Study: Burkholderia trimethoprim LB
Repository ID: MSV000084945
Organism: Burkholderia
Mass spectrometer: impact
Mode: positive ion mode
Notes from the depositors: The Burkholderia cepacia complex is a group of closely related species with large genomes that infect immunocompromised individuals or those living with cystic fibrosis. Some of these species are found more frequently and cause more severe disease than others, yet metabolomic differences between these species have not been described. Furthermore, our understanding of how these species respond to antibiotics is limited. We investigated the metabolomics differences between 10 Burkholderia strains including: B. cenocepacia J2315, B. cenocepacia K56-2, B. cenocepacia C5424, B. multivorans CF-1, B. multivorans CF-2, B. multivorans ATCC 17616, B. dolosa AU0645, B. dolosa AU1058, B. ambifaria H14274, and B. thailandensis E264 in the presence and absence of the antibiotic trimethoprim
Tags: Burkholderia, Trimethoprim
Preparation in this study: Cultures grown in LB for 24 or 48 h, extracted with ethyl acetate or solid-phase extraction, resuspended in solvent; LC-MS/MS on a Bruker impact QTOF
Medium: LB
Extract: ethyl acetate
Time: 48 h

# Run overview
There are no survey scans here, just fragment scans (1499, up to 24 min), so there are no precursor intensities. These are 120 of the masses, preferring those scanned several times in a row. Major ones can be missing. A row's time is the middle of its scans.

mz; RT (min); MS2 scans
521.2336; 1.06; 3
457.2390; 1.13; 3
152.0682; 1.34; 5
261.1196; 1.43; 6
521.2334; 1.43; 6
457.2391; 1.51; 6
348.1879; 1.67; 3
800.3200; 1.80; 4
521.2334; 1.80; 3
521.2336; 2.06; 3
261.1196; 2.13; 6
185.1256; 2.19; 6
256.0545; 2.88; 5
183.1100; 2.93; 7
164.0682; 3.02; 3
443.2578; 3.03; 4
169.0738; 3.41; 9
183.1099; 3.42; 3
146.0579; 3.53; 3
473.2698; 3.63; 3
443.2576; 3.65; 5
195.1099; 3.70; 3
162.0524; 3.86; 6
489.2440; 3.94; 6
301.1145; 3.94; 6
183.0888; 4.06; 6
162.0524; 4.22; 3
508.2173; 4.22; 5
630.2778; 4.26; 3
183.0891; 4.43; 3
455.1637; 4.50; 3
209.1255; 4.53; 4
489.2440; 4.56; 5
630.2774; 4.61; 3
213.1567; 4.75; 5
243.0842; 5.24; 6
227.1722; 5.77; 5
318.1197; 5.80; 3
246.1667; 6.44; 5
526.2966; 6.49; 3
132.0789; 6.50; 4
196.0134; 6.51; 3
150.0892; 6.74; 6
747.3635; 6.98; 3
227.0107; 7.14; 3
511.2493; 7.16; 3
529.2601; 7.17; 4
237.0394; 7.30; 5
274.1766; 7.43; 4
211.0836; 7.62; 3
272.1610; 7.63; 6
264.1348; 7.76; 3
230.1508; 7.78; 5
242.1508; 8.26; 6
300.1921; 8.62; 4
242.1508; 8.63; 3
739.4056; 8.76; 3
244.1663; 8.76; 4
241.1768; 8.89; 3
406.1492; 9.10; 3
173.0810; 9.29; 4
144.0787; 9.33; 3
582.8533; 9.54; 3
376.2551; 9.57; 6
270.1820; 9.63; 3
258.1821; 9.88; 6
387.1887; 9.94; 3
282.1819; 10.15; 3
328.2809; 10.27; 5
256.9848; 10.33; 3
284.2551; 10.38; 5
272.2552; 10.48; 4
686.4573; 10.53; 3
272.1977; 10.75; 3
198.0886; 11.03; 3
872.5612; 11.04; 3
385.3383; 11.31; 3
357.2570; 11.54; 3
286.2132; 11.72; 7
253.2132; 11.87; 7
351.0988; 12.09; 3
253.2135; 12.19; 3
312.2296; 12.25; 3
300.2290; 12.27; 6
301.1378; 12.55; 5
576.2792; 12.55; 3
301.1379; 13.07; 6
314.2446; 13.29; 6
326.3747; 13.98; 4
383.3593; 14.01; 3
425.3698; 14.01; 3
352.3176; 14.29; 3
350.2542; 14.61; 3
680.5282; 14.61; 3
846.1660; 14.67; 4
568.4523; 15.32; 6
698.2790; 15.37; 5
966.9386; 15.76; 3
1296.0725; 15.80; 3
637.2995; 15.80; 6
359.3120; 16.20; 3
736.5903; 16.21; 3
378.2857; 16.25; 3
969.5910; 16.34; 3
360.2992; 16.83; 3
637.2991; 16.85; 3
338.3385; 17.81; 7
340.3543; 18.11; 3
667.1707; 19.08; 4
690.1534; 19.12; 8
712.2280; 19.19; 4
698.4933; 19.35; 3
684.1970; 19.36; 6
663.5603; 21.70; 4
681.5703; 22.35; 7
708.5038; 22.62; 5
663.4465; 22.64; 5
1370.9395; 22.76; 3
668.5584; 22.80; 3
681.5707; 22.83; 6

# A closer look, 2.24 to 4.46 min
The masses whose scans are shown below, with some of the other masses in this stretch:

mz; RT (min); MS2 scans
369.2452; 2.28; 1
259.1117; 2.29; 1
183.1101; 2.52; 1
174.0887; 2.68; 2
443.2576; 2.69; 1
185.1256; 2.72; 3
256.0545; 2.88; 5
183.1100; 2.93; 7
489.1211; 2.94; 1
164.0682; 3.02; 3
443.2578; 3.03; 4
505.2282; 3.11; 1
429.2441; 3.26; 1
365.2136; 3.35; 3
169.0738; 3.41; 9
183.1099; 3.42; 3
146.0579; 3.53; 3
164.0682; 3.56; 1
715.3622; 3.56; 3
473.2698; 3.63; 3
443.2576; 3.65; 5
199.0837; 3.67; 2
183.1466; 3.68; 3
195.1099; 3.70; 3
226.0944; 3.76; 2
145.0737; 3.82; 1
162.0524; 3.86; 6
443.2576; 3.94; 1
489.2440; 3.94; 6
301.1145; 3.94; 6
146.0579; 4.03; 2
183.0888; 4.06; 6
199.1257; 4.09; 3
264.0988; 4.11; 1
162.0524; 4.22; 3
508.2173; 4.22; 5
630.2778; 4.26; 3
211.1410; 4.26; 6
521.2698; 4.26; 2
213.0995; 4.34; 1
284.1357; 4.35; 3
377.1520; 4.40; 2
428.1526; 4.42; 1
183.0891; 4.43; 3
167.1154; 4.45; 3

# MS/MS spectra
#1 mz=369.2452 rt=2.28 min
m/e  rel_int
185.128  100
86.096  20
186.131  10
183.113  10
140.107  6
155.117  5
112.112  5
The ion at 185.128 would be the monomer if this is a proton-bound dimer. Fragments with one fitting formula: 112.112 C7H14N+, 86.096 C5H12N+. Often a marker: 86.096 (leucine or isoleucine immonium); isomers are possible.

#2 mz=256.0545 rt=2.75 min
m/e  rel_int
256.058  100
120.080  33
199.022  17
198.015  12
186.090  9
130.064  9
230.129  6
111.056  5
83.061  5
Tentative formulas, best first: C12H15ClNOS+ 0.46; C13H10N3OS+ 0.44.

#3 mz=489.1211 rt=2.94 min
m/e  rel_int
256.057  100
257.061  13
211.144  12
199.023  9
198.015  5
Tentative formulas, best first: C18H26NaO14+ 0.34; C24H27O7P2+ 0.27.

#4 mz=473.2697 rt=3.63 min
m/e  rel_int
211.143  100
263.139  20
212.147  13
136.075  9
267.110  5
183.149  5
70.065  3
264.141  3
Tentative formulas, best first: C23H41N2O6S+ 0.08.

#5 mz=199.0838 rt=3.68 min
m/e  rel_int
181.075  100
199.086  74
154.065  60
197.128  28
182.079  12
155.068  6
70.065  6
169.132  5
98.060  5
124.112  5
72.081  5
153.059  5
C12H11N2O+; most likely C12H10N2O as [M+H]+. No structure assigned. (p = 0.85).
Annotated peaks:
199.086: precursor
181.075: C12H9N2+ loss of H2O
154.065: C11H8N+ loss of CH3NO
Structure candidates for C12H10N2O [M+H]+, most likely first:
23% 4-Nitrosodiphenylamine, O=Nc1ccc(Nc2ccccc2)cc1
77% none of these

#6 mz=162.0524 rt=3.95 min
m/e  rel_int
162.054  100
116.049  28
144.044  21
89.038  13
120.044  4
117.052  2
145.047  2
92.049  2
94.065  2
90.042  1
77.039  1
Fragments with one fitting formula: 94.065 C6H8N+, 92.049 C6H6N+.

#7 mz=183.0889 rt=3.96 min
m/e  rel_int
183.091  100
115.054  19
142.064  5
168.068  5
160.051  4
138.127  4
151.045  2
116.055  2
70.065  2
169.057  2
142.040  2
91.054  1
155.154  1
Tentatively Harman, Cc1nccc2c1[nH]c1ccccc12 or a related isomer (C12H10N2, [M+H]+). (p = 0.56).
Annotated peaks:
183.091: precursor
142.064: C10H8N+ loss of C2H3N
115.054: C9H7+ loss of C3H4N2
91.054: C7H7+ loss of C5H4N2
Structure candidates for C12H10N2 [M+H]+, most likely first:
49% Harman, Cc1nccc2c1[nH]c1ccccc12
3% Marinoquinoline A, Cc1nc2ccccc2c2cc[nH]c12
48% none of these

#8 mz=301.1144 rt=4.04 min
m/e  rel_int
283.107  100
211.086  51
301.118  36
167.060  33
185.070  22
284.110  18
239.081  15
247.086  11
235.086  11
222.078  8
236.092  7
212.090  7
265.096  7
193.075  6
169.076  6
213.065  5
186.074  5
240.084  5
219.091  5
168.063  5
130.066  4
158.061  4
Probably not a sample metabolite as such: calcium adduct ion, CaC7H23N3O7+. (p = 0.72)

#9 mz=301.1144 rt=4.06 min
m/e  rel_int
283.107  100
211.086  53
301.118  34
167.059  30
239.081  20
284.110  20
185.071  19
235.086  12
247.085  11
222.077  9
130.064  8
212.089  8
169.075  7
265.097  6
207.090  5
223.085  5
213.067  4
Probably not a sample metabolite as such: calcium adduct ion, CaC7H23N3O7+. (p = 0.72)

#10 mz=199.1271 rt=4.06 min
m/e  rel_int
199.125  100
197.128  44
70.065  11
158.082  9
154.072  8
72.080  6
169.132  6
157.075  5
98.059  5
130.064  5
Fragments with one fitting formula: 72.080 C4H10N+, 70.065 C4H8N+. Often a marker: 70.065 (proline immonium); isomers are possible.

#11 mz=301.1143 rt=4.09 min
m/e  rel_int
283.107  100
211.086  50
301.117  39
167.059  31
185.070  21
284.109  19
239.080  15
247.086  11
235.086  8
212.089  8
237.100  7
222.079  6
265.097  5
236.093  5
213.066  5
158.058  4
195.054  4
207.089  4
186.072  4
Probably not a sample metabolite as such: calcium adduct ion, CaC7H23N3O7+. (p = 0.72)

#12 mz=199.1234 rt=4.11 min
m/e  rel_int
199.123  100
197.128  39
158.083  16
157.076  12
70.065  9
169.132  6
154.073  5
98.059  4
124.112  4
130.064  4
C13H15N2+; most likely C13H14N2 as [M+H]+. No structure assigned.

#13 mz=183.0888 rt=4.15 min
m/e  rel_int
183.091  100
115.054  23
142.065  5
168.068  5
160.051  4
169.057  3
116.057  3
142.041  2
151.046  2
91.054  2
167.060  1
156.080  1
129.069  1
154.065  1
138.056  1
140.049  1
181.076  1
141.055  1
Tentatively Harman, Cc1nccc2c1[nH]c1ccccc12 or a related isomer (C12H10N2, [M+H]+). (p = 0.56).
Annotated peaks:
183.091: precursor
167.060: C11H7N2+ loss of CH4
156.080: C11H10N+ loss of HCN
142.065: C10H8N+ loss of C2H3N
129.069: C10H9+ loss of C2H2N2
115.054: C9H7+ loss of C3H4N2
91.054: C7H7+ loss of C5H4N2
Structure candidates for C12H10N2 [M+H]+, most likely first:
49% Harman, Cc1nccc2c1[nH]c1ccccc12
3% Marinoquinoline A, Cc1nc2ccccc2c2cc[nH]c12
48% none of these

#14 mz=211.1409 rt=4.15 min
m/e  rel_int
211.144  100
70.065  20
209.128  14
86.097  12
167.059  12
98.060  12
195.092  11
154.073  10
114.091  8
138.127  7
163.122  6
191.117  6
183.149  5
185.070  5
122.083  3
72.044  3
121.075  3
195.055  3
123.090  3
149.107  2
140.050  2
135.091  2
Fragments with one fitting formula: 86.097 C5H12N+, 72.044 C3H6NO+, 70.065 C4H8N+. Often a marker: 86.097 (leucine or isoleucine immonium), 70.065 (proline immonium); isomers are possible.

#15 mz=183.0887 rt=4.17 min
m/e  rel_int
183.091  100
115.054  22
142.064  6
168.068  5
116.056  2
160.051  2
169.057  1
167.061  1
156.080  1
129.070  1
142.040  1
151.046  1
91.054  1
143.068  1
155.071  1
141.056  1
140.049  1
Tentatively Harman, Cc1nccc2c1[nH]c1ccccc12 or a related isomer (C12H10N2, [M+H]+). (p = 0.55).
Annotated peaks:
183.091: precursor
167.061: C11H7N2+ loss of CH4
156.080: C11H10N+ loss of HCN
142.064: C10H8N+ loss of C2H3N
129.070: C10H9+ loss of C2H2N2
115.054: C9H7+ loss of C3H4N2
91.054: C7H7+ loss of C5H4N2
Structure candidates for C12H10N2 [M+H]+, most likely first:
49% Harman, Cc1nccc2c1[nH]c1ccccc12
3% Marinoquinoline A, Cc1nc2ccccc2c2cc[nH]c12
48% none of these

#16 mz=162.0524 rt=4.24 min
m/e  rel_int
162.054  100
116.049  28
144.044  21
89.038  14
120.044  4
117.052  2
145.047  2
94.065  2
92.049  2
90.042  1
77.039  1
Fragments with one fitting formula: 94.065 C6H8N+, 92.049 C6H6N+.

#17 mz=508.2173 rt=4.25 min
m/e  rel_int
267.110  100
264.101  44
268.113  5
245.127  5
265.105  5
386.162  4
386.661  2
Tentative formulas, best first: C25H34NO10+ 0.26.

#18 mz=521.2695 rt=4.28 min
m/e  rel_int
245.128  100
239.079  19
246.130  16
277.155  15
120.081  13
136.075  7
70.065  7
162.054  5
Fragments with one fitting formula: 120.081 C8H10N+, 70.065 C4H8N+.

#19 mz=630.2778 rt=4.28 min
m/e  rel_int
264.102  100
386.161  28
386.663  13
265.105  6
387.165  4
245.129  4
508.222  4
Ion formula probably C25H45N5NaO10S+. This ion alone may not settle the call. (p = 0.51)

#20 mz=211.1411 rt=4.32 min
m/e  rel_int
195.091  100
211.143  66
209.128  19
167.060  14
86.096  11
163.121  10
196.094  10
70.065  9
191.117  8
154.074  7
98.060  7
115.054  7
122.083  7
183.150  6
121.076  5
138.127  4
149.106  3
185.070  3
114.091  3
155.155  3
C11H19N2O2+; most likely C11H18N2O2 as [M+H]+. No structure assigned. Some main peaks are unassigned, so the spectrum may be mixed.

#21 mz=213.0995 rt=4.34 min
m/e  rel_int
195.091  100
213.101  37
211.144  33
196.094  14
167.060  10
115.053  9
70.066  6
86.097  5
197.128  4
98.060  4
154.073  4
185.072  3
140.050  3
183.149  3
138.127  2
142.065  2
Fragments with one fitting formula: 86.097 C5H12N+, 70.066 C4H8N+.

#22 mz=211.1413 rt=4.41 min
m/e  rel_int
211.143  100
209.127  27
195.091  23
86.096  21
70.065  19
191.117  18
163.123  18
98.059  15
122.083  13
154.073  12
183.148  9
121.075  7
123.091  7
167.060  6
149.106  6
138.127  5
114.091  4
Composition C11H19N2O2+; not identified further. (p = 0.96). Class: Carboxylic acids and derivatives.
Annotated peaks:
211.143: precursor
183.148: C10H19N2O+ loss of CO
163.123: C10H15N2+ loss of CH4O2
149.106: C9H13N2+ loss of C2H6O2
138.127: C9H16N+ loss of C2H3NO2
123.091: C7H11N2+ loss of C4H8O2
121.075: C7H9N2+ loss of C4H10O2
114.091: C6H12NO+ loss of C5H7NO
98.059: C5H8NO+
86.096: C5H12N+
70.065: C4H8N+

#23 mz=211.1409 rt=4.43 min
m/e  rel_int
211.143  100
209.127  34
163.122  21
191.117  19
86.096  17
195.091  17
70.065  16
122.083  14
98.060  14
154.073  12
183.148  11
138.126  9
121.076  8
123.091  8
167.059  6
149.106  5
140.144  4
C11H19N2O2+; most likely C11H18N2O2 as [M+H]+. No structure assigned. (p = 0.81). Class: Carboxylic acids and derivatives.
Annotated peaks:
211.143: precursor
183.148: C10H19N2O+ loss of CO
163.122: C10H15N2+ loss of CH4O2
149.106: C9H13N2+ loss of C2H6O2
140.144: C9H18N+ loss of C2HNO2
138.126: C9H16N+ loss of C2H3NO2
123.091: C7H11N2+ loss of C4H8O2
121.076: C7H9N2+ loss of C4H10O2
98.060: C5H8NO+
86.096: C5H12N+
70.065: C4H8N+
Structure candidates for C11H18N2O2 [M+H]+, most likely first:
23% Cyclo(proline-leucine), CC(C)CC1NC(=O)C2CCCN2C1=O
77% none of these

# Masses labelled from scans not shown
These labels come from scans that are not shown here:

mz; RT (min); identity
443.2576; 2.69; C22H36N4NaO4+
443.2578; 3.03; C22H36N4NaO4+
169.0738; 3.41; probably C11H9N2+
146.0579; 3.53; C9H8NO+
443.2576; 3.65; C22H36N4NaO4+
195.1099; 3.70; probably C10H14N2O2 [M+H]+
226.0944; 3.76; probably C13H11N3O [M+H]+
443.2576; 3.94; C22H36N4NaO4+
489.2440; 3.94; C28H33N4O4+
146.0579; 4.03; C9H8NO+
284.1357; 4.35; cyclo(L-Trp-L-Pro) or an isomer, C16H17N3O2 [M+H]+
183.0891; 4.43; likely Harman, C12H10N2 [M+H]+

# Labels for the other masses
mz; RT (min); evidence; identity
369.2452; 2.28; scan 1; unassigned
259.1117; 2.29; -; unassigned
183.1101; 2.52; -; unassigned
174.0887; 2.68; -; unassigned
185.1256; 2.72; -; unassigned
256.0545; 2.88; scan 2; unassigned
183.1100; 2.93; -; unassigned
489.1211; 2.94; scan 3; unassigned
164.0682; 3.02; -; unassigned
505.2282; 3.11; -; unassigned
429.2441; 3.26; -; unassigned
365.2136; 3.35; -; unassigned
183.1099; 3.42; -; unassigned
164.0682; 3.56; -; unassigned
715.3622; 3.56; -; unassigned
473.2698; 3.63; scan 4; unassigned
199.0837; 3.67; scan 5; probably C12H10N2O [M+H]+
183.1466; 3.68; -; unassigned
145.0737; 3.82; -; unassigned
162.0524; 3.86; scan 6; unassigned
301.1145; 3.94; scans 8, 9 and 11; probably a calcium adduct ion
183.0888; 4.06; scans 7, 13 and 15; tentatively Harman or an isomer, C12H10N2 [M+H]+
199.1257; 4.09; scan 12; probably C13H14N2 [M+H]+
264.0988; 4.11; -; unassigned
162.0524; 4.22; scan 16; unassigned
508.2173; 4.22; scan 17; unassigned
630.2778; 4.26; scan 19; tentatively C25H45N5NaO10S+
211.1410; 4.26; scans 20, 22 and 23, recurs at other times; probably C11H18N2O2 [M+H]+ (the spectrum may be mixed) (perhaps background, or a peak's tail)
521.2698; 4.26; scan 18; unassigned
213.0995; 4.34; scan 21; unassigned
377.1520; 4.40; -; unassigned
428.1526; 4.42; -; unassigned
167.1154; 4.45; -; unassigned